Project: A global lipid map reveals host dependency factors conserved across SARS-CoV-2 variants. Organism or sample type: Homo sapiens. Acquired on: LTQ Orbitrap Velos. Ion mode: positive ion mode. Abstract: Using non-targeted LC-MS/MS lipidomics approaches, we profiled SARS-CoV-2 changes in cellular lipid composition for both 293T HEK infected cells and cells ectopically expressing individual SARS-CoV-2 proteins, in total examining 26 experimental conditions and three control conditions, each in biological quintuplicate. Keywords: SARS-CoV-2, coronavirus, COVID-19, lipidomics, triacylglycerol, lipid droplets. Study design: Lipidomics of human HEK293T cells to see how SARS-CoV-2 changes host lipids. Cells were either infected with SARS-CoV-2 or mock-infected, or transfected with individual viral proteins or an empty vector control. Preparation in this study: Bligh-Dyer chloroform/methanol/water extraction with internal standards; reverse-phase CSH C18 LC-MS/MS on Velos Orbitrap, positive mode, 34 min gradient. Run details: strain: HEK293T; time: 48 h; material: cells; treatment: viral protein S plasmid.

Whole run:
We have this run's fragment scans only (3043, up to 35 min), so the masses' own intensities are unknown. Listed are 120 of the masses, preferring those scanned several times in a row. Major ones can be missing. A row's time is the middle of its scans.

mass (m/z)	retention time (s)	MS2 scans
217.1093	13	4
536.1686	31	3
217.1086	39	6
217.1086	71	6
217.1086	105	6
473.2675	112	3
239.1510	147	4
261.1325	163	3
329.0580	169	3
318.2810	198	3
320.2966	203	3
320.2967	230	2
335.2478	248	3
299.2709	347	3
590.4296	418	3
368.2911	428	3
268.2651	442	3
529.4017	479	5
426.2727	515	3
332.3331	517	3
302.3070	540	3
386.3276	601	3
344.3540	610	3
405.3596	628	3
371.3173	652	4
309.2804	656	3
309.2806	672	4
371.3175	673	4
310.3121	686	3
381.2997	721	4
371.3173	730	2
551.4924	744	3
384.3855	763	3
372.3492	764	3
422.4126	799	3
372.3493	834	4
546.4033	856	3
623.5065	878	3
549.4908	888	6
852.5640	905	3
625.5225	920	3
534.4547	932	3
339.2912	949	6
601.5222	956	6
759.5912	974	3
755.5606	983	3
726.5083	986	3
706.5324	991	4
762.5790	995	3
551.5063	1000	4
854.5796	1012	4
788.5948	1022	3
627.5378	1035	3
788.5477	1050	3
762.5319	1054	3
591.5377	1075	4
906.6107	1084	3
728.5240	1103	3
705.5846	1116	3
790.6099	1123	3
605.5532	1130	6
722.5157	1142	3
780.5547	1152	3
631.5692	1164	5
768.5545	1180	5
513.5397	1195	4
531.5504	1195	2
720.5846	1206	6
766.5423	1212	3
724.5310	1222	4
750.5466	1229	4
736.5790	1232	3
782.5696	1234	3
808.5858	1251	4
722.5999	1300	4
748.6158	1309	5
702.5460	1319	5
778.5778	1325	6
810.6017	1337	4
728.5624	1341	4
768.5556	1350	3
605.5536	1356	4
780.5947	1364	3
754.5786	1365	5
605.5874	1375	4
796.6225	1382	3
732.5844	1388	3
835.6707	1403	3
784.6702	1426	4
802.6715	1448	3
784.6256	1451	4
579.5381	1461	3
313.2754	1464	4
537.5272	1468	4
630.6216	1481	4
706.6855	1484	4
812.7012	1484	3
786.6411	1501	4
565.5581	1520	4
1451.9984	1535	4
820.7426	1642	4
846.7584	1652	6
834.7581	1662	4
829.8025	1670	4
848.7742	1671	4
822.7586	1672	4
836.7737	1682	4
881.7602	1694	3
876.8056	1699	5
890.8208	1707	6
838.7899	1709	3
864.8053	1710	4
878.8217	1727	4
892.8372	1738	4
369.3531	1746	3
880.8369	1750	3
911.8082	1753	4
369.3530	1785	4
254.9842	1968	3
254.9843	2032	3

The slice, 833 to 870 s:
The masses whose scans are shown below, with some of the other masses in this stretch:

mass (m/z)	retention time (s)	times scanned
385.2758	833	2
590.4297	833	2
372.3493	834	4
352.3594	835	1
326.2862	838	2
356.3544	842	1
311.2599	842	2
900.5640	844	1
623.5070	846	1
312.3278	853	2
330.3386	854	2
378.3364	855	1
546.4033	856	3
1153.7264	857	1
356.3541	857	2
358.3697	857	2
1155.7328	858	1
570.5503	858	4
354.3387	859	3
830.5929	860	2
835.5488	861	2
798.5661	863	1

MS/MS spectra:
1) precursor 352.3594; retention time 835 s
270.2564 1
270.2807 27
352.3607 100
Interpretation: Ion formula C23H46NO+; adduct and structure open. This scan alone may not settle the call.
Peak formulas, by exact mass:
  352.3607 C23H46NO+ precursor
  270.2807 C17H36NO+ loss of C6H10

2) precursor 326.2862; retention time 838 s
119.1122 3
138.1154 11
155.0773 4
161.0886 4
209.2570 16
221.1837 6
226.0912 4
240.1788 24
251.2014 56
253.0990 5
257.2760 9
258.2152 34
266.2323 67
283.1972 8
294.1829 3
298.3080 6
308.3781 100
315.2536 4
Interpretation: Best ion formula, uncertain: C23H36N+. This scan alone may not settle the call. Much of the strong signal is not assigned to this ion.

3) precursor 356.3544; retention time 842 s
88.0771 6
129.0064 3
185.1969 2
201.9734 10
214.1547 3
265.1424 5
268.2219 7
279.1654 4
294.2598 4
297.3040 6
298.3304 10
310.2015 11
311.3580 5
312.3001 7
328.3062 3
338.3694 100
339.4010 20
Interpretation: Best ion formula, uncertain: C22H46NO2+. Much of the strong signal is not assigned to this ion.

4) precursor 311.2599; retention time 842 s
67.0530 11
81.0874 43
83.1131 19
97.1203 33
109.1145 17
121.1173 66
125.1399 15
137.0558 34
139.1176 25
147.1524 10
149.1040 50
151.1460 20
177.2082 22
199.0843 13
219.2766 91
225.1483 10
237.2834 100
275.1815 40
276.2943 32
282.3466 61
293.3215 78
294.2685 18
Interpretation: Ion formula C19H35O3+; adduct and structure open. This scan alone may not settle the call. Much of the strong signal is not assigned to this ion.

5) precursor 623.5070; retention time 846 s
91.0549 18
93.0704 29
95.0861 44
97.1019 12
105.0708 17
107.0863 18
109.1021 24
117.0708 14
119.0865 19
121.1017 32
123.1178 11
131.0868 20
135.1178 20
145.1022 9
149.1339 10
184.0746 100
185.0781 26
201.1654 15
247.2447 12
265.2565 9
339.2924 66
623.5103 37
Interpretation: Formula candidates: C41H67O4+, score 0.71. The first would be C41H66O4 as [M+H]+. Under C41H67O4+: fragments: 201.1654 C15H21+, 149.1339 C11H17+, 145.1022 C11H13+, 135.1178 C10H15+, 131.0868 C10H11+, 123.1178 C9H15+, 121.1017 C9H13+, 119.0865 C9H11+, 117.0708 C9H9+, 109.1021 C8H13+, 107.0863 C8H11+, 105.0708 C8H9+, 97.1019 C7H13+, 95.0861 C7H11+, 93.0704 C7H9+, 91.0549 C7H7+. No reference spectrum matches.

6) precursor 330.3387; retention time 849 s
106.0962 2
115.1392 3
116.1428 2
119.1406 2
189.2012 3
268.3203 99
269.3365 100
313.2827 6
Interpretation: Best ion formula, uncertain: C20H44NO2+. This scan alone may not settle the call. Much of the strong signal is not assigned to this ion.

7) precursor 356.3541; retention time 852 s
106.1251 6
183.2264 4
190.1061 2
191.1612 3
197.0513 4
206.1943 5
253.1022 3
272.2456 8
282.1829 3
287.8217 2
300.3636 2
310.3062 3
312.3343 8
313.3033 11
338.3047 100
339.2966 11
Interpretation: Ion formula C22H46NO2+; adduct and structure open. Much of the strong signal is not assigned to this ion.

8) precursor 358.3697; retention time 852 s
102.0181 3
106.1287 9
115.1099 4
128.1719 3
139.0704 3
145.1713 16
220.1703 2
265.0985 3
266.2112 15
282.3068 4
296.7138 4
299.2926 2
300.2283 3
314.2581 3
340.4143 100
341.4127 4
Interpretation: Best ion formula, uncertain: C22H48NO2+. Much of the strong signal is not assigned to this ion.

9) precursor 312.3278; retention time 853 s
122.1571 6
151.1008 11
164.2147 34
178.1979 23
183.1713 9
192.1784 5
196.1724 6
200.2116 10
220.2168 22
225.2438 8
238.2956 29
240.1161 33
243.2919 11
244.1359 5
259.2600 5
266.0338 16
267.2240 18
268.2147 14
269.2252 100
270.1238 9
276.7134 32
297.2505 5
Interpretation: Ion formula C20H42NO+; adduct and structure open. This scan alone may not settle the call. Much of the strong signal is not assigned to this ion.

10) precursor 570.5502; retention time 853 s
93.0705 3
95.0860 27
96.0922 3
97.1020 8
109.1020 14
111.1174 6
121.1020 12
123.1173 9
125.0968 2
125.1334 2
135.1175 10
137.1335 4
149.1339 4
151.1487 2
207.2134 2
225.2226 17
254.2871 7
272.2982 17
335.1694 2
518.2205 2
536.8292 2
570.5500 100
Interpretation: Fragments with one fitting formula: 151.1487 C11H19+, 137.1335 C10H17+, 135.1175 C10H15+, 125.1334 C9H17+, 125.0968 C8H13O+, 123.1173 C9H15+, 121.1020 C9H13+, 111.1174 C8H15+, 109.1020 C8H13+, 97.1020 C7H13+, 95.0860 C7H11+, 93.0705 C7H9+. Formula: undetermined. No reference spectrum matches.

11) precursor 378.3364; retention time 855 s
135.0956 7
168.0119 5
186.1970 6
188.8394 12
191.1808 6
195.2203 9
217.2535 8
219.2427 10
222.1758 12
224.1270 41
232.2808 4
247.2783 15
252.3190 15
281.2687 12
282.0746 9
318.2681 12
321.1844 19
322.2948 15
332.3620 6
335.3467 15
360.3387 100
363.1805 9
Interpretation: Ion formula C22H45NNaO2+; adduct and structure open. This ion alone may not settle the call. Much of the strong signal is not assigned to this ion.

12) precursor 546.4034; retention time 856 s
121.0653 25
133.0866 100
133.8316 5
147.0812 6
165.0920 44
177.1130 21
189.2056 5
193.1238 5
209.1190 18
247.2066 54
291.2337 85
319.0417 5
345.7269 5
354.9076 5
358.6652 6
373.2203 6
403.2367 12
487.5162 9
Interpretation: Tentatively CCCCCCCCCc1ccc(OCCOCCOCCOCCOCCOCCOCCO)cc1 or a related isomer (C29H52O8, [M+NH4]+).
Peak formulas, by exact mass:
  291.2337 C19H31O2+
  247.2066 C17H27O+
  209.1190 C12H17O3+
  193.1238 C12H17O2+
  165.0920 C10H13O2+
  147.0812 C10H11O+
  121.0653 C8H9O+
Ranked candidates for C29H52O8 [M+NH4]+:
  CCCCCCCCCc1ccc(OCCOCCOCCOCCOCCOCCOCCO)cc1 (0.21)
  CCCCCCC(C)(C)c1ccc(OCCOCCOCCOCCOCCOCCOCCO)cc1 (0.17)
  none of these (0.62)

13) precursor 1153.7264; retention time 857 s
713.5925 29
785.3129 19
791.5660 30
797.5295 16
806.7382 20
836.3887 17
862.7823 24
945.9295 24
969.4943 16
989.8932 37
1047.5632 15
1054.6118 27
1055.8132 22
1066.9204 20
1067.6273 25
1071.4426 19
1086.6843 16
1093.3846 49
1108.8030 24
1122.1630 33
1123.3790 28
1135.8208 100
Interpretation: Best ion formula, uncertain: C57H105N2O21+. This ion alone may not settle the call.

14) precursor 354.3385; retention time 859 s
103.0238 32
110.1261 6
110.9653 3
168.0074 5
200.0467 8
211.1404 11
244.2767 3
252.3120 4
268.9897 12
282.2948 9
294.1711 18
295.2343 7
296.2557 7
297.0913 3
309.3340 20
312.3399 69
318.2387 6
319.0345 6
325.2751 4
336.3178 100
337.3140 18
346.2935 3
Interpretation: Best ion formula, uncertain: C22H44NO2+. Much of the strong signal is not assigned to this ion.

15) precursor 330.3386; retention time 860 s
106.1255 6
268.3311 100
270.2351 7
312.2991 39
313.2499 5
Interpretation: Best ion formula, uncertain: C20H44NO2+. This scan alone may not settle the call.

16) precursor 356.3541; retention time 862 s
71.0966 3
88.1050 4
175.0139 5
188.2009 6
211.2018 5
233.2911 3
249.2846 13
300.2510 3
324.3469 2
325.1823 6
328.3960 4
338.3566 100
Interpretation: Ion formula C22H46NO2+; adduct and structure open. Much of the strong signal is not assigned to this ion.

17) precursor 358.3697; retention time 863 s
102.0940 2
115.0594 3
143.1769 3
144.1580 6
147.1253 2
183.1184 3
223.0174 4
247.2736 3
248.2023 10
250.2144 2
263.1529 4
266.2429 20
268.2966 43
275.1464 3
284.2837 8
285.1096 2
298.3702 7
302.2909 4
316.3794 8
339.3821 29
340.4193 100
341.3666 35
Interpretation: Ion formula C22H48NO2+; adduct and structure open. Much of the strong signal is not assigned to this ion.

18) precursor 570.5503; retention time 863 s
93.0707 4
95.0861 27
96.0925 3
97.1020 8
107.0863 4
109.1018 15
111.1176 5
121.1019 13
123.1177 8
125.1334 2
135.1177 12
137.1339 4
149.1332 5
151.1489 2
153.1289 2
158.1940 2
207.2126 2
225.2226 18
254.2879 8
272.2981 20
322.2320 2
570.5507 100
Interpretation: Fragments with one fitting formula: 151.1489 C11H19+, 149.1332 C11H17+, 135.1177 C10H15+, 125.1334 C9H17+, 123.1177 C9H15+, 121.1019 C9H13+, 111.1176 C8H15+, 109.1018 C8H13+, 107.0863 C8H11+, 97.1020 C7H13+, 95.0861 C7H11+, 93.0707 C7H9+. Formula: undetermined. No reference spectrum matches.

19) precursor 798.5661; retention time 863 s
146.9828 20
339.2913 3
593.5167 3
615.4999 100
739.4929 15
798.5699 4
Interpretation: C42H82NNaO9P+; most likely C42H82NO9P as [M+Na]+. No structure assigned.
Peak formulas, by exact mass:
  798.5699 C42H82NNaO9P+ precursor
  739.4929 C39H73NaO9P+ loss of C3H9N
  615.4999 C37H68NaO5+
  146.9828 C2H5NaO4P+

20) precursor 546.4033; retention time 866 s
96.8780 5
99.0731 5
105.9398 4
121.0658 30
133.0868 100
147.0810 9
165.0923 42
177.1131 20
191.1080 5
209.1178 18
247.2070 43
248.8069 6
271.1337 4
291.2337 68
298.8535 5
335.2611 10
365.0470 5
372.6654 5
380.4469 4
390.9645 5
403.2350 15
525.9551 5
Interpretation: Tentatively CCCCCCCCCc1ccc(OCCOCCOCCOCCOCCOCCOCCO)cc1 or a related isomer (C29H52O8, [M+NH4]+).
Peak formulas, by exact mass:
  403.2350 C20H35O8+
  291.2337 C19H31O2+
  271.1337 C17H19O3+
  247.2070 C17H27O+
  209.1178 C12H17O3+
  191.1080 C12H15O2+
  165.0923 C10H13O2+
  147.0810 C10H11O+
  121.0658 C8H9O+
Ranked candidates for C29H52O8 [M+NH4]+:
  CCCCCCCCCc1ccc(OCCOCCOCCOCCOCCOCCOCCO)cc1 (0.21)
  CCCCCCC(C)(C)c1ccc(OCCOCCOCCOCCOCCOCCOCCO)cc1 (0.17)
  none of these (0.62)

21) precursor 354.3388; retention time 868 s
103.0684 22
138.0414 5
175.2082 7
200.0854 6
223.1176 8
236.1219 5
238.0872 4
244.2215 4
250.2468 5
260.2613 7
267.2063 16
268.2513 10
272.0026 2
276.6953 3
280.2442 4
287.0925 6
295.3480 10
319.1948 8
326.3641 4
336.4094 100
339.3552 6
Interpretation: Best ion formula, uncertain: C22H44NO2+. This scan alone may not settle the call. Much of the strong signal is not assigned to this ion.

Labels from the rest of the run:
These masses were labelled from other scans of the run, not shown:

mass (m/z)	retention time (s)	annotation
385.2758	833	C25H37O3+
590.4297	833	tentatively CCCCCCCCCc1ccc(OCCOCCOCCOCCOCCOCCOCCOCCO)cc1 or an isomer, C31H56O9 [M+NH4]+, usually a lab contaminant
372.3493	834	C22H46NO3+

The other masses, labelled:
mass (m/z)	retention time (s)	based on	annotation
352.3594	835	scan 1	probably C23H46NO+
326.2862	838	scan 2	tentatively C23H36N+ (the spectrum may be mixed)
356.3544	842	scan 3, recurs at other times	tentatively C22H46NO2+ (the spectrum may be mixed) (perhaps background, or a peak's tail)
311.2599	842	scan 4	probably C19H35O3+ (the spectrum may be mixed)
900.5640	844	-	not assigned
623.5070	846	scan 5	not assigned
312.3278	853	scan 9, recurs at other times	probably C20H42NO+ (the spectrum may be mixed) (perhaps background, or a peak's tail)
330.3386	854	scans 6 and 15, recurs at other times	tentatively C20H44NO2+ (the spectrum may be mixed) (perhaps background, or a peak's tail)
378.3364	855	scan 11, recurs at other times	probably C22H45NNaO2+ (the spectrum may be mixed) (perhaps background, or a peak's tail)
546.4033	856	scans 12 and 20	tentatively CCCCCCCCCc1ccc(OCCOCCOCCOCCOCCOCCOCCO)cc1 or an isomer, C29H52O8 [M+NH4]+, usually a lab contaminant
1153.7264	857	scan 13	tentatively C57H105N2O21+
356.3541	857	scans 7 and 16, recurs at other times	probably C22H46NO2+ (the spectrum may be mixed) (perhaps background, or a peak's tail)
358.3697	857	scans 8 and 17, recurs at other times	tentatively C22H48NO2+ (the spectrum may be mixed) (perhaps background, or a peak's tail)
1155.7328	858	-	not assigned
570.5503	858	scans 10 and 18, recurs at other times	not assigned (perhaps background, or a peak's tail)
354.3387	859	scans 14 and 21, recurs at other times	tentatively C22H44NO2+ (the spectrum may be mixed) (perhaps background, or a peak's tail)
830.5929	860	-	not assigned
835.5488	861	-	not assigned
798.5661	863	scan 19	probably C42H82NO9P [M+Na]+